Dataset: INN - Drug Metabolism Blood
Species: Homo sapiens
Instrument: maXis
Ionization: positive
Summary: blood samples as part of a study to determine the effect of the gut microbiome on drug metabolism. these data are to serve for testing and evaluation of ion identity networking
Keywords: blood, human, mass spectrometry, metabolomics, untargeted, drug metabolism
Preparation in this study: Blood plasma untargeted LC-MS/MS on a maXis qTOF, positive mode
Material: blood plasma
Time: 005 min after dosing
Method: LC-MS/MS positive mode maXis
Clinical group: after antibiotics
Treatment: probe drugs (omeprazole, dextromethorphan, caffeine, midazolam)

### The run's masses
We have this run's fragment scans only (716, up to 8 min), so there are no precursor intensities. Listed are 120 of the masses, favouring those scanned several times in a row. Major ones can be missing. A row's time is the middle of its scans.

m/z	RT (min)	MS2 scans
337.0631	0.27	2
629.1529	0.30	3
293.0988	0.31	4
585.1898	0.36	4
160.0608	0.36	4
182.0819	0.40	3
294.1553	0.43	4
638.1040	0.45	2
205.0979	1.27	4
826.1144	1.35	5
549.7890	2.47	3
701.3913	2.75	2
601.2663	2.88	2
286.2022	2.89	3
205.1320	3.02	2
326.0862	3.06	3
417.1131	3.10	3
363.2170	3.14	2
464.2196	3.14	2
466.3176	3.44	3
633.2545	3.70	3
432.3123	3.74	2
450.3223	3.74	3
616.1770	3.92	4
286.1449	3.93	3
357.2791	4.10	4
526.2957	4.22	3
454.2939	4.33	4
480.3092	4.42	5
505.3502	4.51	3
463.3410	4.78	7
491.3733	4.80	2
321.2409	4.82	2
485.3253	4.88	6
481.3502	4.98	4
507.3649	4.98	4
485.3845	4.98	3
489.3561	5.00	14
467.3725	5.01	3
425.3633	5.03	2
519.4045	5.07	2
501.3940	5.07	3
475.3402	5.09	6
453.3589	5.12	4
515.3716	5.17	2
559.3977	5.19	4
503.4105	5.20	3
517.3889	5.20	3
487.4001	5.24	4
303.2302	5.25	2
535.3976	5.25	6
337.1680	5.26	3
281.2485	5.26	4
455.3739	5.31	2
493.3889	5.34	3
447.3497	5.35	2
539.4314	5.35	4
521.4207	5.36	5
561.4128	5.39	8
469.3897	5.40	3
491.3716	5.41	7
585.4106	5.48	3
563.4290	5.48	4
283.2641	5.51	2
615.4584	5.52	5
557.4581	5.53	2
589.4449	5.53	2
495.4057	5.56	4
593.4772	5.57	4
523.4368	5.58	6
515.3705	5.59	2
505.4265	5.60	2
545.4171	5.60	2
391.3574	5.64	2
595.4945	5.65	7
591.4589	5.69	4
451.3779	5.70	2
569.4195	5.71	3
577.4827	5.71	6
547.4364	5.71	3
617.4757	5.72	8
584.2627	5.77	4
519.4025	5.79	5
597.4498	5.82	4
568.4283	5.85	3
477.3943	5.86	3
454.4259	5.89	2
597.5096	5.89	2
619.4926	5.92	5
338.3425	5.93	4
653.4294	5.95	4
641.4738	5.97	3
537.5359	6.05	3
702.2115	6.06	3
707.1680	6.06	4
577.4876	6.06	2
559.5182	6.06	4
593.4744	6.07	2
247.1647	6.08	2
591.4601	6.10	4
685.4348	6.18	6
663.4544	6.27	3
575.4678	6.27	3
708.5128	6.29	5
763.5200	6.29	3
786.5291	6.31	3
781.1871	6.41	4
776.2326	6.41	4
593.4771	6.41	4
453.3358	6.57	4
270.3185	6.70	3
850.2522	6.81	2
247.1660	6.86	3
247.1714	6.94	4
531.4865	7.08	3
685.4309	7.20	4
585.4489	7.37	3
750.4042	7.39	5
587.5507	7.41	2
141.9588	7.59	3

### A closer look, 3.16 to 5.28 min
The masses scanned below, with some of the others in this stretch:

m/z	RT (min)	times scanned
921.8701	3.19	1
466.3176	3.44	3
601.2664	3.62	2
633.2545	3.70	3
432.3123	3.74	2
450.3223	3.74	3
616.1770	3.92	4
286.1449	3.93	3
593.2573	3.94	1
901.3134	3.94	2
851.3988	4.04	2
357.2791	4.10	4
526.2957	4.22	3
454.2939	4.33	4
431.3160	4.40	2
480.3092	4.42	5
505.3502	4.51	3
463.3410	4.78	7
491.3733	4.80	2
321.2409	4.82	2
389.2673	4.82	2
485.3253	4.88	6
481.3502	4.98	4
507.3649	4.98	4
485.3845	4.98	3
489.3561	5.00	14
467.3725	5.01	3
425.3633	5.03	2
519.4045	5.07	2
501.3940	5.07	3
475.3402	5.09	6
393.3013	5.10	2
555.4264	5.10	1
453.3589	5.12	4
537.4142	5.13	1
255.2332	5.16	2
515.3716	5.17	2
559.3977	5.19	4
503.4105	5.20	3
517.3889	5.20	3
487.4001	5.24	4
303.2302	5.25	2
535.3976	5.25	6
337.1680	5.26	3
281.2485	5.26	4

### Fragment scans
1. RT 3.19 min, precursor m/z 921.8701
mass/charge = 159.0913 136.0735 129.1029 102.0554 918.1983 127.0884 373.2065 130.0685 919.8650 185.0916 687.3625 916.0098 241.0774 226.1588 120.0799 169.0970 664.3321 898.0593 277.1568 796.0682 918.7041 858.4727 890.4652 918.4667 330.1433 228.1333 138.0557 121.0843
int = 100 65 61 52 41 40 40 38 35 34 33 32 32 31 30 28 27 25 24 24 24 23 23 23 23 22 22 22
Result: By mass alone: 127.0884 C6H11N2O+, 121.0843 C5H13O3+, 102.0554 C4H8NO2+.

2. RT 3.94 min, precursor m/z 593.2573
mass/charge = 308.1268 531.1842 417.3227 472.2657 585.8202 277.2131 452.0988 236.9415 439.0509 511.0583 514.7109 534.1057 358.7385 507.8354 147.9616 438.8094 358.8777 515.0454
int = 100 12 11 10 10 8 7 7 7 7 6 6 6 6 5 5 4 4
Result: Ion formula probably C34H38N2NaO6+. This scan alone may not settle the call.
Fragment ions: 472.2657: C32H35NNaO+ (loss of C2H3NO5)

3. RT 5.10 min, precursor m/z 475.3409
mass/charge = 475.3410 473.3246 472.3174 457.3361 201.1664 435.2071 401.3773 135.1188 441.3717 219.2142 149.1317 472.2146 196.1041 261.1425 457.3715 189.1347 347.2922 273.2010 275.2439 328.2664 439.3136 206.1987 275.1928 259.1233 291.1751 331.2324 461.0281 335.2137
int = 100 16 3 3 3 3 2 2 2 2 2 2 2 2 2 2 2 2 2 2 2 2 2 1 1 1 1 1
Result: Ion formula probably C29H47O5+. This scan alone may not settle the call.

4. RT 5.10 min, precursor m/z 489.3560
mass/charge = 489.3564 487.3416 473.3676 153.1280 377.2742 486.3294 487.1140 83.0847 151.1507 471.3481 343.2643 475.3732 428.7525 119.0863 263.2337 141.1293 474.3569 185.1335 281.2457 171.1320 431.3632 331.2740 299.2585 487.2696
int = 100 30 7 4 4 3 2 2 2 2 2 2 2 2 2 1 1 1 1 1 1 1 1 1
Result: The ion is C30H49O5+. This scan alone may not settle the call.

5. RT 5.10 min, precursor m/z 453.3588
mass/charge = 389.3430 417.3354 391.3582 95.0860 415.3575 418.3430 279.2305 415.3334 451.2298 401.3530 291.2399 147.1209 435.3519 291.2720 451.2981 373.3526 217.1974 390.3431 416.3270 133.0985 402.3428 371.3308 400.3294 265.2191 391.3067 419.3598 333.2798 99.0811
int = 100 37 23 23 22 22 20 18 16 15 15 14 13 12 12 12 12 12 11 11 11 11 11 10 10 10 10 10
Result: Ion formula probably C27H49O5+.
Fragment ions: 435.3519: C27H47O4+ (loss of H2O) | 417.3354: C27H45O3+ (loss of 2 H2O) | 391.3582: C26H47O2+ (loss of CH2O3) | 389.3430: C26H45O2+ (loss of CH2O2 + H2O) | 371.3308: C26H43O+ | 333.2798: C22H37O2+ (loss of C5H12O3) | 279.2305: C18H31O2+ (loss of C9H18O3) | 265.2191: C17H29O2+ (loss of C10H20O3) | 217.1974: C16H25+ | 99.0811: C6H11O+ | 95.0860: C7H11+

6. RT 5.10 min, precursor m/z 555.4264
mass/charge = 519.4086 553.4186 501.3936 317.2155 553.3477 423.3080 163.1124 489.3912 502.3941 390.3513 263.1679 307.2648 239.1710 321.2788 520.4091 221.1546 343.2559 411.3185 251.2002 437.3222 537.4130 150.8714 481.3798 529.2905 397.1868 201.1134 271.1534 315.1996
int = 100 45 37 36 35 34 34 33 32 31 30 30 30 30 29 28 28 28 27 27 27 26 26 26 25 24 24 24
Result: Mass differences fit H2O to 537.4130, 2 H2O to 519.4086, 3 H2O to 501.3936.

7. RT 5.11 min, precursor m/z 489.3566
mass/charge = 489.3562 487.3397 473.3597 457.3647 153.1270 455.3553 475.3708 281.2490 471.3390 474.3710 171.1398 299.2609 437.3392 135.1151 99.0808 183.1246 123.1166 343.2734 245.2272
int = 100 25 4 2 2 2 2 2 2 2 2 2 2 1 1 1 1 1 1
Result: The ion is C30H49O5+. This scan alone may not settle the call.

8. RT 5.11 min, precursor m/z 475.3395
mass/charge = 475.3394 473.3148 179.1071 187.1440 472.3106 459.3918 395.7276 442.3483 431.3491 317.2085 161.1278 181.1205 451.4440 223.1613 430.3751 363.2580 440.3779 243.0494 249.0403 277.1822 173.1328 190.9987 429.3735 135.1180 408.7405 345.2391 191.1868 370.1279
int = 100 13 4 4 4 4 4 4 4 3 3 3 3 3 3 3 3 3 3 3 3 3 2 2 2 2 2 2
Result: Ion formula probably C29H47O5+. This scan alone may not settle the call.

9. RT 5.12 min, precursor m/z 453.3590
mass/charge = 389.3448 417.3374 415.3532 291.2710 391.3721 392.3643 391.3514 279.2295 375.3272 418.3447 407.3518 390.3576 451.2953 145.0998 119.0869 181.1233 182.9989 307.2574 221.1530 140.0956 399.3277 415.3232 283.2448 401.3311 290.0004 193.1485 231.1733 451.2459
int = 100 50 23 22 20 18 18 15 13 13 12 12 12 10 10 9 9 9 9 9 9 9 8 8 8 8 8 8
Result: Ion formula probably C27H49O5+.
Fragment ions: 417.3374: C27H45O3+ (loss of 2 H2O) | 407.3518: C26H47O3+ (loss of CH2O2) | 399.3277: C27H43O2+ (loss of 3 H2O) | 389.3448: C26H45O2+ (loss of CH2O2 + H2O) | 375.3272: C25H43O2+ (loss of C2H6O3) | 291.2710: C20H35O+ (loss of C7H14O4) | 279.2295: C18H31O2+ (loss of C9H18O3) | 231.1733: C16H23O+ | 221.1530: C14H21O2+ | 181.1233: C11H17O2+ | 145.0998: C11H13+ | 119.0869: C9H11+

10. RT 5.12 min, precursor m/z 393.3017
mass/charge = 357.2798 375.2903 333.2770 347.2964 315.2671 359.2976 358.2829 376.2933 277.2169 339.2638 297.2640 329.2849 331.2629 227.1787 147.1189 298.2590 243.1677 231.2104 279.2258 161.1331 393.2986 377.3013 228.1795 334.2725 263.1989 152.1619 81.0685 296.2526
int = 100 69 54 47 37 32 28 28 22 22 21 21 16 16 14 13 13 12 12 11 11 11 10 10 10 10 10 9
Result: The ion is C24H41O4+. This scan alone may not settle the call.
Fragment ions: 393.2986: C24H41O4+ (precursor) | 375.2903: C24H39O3+ (loss of H2O) | 357.2798: C24H37O2+ (loss of 2 H2O) | 347.2964: C23H39O2+ (loss of CH2O2) | 333.2770: C22H37O2+ (loss of C2H4O2) | 331.2629: C22H35O2+ (loss of C2H6O2) | 329.2849: C23H37O+ (loss of CH2O2 + H2O) | 315.2671: C22H35O+ (loss of C2H6O3) | 277.2169: C18H29O2+ (loss of C6H12O2) | 263.1989: C17H27O2+ (loss of C7H14O2) | 231.2104: C17H27+ (loss of C7H14O4) | 161.1331: C12H17+ | 81.0685: C6H9+

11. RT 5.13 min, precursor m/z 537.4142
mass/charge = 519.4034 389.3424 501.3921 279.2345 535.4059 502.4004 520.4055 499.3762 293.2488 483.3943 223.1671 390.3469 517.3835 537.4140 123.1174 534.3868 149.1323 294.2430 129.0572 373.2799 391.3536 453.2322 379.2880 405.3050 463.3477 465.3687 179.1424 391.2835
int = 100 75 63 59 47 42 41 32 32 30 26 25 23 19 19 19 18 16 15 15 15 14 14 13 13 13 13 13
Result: Ion formula probably C32H57O6+. This scan alone may not settle the call.
Fragment ions: 537.4140: C32H57O6+ (precursor) | 519.4034: C32H55O5+ (loss of H2O) | 501.3921: C32H53O4+ (loss of 2 H2O) | 465.3687: C32H49O2+ | 391.3536: C26H47O2+ (loss of C6H10O4) | 391.2835: C24H39O4+ (loss of C8H18O2) | 389.3424: C26H45O2+ (loss of C6H12O4) | 379.2880: C23H39O4+ (loss of C9H18O2) | 293.2488: C19H33O2+ | 279.2345: C18H31O2+ | 223.1671: C14H23O2+ | 179.1424: C12H19O+ | 149.1323: C11H17+ | 123.1174: C9H15+

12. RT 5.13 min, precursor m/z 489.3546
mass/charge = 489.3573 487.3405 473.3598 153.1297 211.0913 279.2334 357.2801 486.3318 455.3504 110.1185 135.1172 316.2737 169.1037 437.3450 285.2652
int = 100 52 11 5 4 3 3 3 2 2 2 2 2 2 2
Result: The ion is C30H49O5+. This scan alone may not settle the call.

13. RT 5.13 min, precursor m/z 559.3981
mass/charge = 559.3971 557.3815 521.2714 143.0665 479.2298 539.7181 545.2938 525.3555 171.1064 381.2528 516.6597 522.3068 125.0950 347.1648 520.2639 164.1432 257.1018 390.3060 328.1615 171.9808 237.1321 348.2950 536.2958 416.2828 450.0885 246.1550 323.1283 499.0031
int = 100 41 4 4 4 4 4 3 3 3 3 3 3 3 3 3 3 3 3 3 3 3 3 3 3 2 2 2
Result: Ion formula probably C32H56NaO6+. This ion alone may not settle the call.

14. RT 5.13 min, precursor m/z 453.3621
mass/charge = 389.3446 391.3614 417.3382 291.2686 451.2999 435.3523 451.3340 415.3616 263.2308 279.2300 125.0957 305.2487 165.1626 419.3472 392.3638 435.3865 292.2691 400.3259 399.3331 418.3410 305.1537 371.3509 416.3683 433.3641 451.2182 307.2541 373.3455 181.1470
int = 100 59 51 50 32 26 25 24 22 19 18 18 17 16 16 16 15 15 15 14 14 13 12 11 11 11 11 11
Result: Ion formula probably C27H49O5+. This scan alone may not settle the call.
Chance of each structure for C27H48O5 [M+H]+: 5alpha-cholestan-3beta,6alpha,8beta,15alpha,24S-triol, CC(C)C(O)CCC(C)C1CC(O)C2C1(C)CCC1C3(C)CCC(O)CC3C(O)CC12O 5% | CC(CO)CCCC(C)C1CC(O)C2C3CC(O)C4(O)CC(O)CCC4(C)C3CCC12C 4% | CC(C)CCCC(C)C1CCC2C3CC(O)C4(O)CC(O)CC(O)C4(C)C3C(O)CC12C 3% | none of these 88%
Fragment ions: 417.3382: C27H45O3+ (loss of 2 H2O) | 391.3614: C26H47O2+ (loss of CH2O3) | 389.3446: C26H45O2+ (loss of CH2O2 + H2O) | 373.3455: C26H45O+ (loss of CH4O4) | 371.3509: C23H47O3+ (loss of C4H2O2) | 305.2487: C20H33O2+ (loss of C7H16O3) | 291.2686: C20H35O+ (loss of C7H14O4) | 279.2300: C18H31O2+ (loss of C9H18O3) | 165.1626: C12H21+ | 125.0957: C8H13O+

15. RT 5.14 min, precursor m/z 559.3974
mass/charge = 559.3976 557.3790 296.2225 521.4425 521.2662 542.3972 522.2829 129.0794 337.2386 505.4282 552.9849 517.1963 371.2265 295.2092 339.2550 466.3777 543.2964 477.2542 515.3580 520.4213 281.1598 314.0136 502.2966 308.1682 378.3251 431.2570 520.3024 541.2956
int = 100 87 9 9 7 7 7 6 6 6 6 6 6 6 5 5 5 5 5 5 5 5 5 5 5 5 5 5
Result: Ion formula probably C32H56NaO6+. This ion alone may not settle the call.

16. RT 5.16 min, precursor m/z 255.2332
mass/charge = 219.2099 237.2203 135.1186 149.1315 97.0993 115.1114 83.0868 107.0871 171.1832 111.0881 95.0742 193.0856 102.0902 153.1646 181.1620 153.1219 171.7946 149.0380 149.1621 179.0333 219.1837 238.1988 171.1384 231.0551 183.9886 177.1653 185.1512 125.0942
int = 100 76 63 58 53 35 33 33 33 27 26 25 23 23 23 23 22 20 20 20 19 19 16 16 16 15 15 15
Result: The ion is C16H31O2+.

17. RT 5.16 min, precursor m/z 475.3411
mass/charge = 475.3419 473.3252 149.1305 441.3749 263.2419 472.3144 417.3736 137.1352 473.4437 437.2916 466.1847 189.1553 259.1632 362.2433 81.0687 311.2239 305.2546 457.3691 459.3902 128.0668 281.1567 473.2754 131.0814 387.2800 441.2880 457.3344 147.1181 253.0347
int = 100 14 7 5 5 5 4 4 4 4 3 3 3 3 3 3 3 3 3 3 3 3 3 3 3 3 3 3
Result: Ion formula probably C29H47O5+. This scan alone may not settle the call.

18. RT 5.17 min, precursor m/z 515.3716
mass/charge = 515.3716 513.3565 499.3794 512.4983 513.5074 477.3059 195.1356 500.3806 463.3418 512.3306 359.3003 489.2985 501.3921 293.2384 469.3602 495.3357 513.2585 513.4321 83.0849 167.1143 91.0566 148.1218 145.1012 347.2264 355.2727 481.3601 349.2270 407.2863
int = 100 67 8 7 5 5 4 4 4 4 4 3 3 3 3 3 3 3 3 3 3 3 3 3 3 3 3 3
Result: Ion formula probably C30H52NaO5+. This ion alone may not settle the call.

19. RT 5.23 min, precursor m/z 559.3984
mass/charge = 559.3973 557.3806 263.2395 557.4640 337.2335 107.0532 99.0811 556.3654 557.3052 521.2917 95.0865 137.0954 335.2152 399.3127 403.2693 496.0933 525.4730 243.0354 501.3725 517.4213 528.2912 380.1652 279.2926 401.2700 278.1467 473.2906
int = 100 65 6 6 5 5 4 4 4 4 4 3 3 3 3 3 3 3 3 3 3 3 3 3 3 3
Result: Ion formula probably C32H56NaO6+. This ion alone may not settle the call.

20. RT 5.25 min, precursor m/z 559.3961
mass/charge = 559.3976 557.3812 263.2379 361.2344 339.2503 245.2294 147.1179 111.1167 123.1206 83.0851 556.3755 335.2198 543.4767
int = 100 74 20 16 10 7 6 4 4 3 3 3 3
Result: Ion formula probably C32H56NaO6+.

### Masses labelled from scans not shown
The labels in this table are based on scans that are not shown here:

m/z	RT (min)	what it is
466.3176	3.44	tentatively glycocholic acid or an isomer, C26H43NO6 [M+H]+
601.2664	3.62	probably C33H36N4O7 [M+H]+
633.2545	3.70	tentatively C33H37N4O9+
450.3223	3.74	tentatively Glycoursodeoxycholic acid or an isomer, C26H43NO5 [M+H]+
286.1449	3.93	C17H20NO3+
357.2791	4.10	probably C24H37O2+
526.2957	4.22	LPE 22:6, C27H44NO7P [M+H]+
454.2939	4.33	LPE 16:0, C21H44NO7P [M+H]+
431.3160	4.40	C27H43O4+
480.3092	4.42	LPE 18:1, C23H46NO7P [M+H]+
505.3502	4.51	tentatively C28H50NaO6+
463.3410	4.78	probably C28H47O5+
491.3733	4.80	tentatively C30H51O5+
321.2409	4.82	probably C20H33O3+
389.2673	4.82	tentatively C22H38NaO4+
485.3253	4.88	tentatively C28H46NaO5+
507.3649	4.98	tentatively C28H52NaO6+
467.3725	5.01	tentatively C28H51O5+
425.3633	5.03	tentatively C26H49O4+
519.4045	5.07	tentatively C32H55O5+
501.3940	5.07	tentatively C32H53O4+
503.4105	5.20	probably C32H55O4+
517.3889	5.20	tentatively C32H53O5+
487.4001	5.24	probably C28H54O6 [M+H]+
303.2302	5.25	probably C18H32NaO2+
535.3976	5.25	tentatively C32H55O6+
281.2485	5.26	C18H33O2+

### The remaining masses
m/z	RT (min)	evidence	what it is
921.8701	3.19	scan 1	unlabelled
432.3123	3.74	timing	probably [M+H-H2O]+ of the molecule that gives 450.3223 (tentatively Glycoursodeoxycholic acid or an isomer)
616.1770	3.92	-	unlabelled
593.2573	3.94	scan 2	tentatively C34H38N2NaO6+
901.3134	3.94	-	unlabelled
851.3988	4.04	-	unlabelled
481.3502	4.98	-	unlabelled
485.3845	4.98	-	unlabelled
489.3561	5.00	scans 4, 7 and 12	probably C30H49O5+
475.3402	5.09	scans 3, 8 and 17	tentatively C29H47O5+
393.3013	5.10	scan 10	probably C24H41O4+
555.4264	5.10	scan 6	unlabelled
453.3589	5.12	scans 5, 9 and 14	tentatively C27H49O5+
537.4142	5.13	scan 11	tentatively C32H57O6+
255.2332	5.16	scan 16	probably C16H31O2+
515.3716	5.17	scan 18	tentatively C30H52NaO5+
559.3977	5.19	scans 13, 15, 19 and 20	tentatively C32H56NaO6+
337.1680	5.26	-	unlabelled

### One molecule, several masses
- At 3.74 min, 2 masses probably come from one molecule, tentatively Glycoursodeoxycholic acid or an isomer (C26H43NO5): 450.3223 [M+H]+ and 432.3123 [M+H-H2O]+.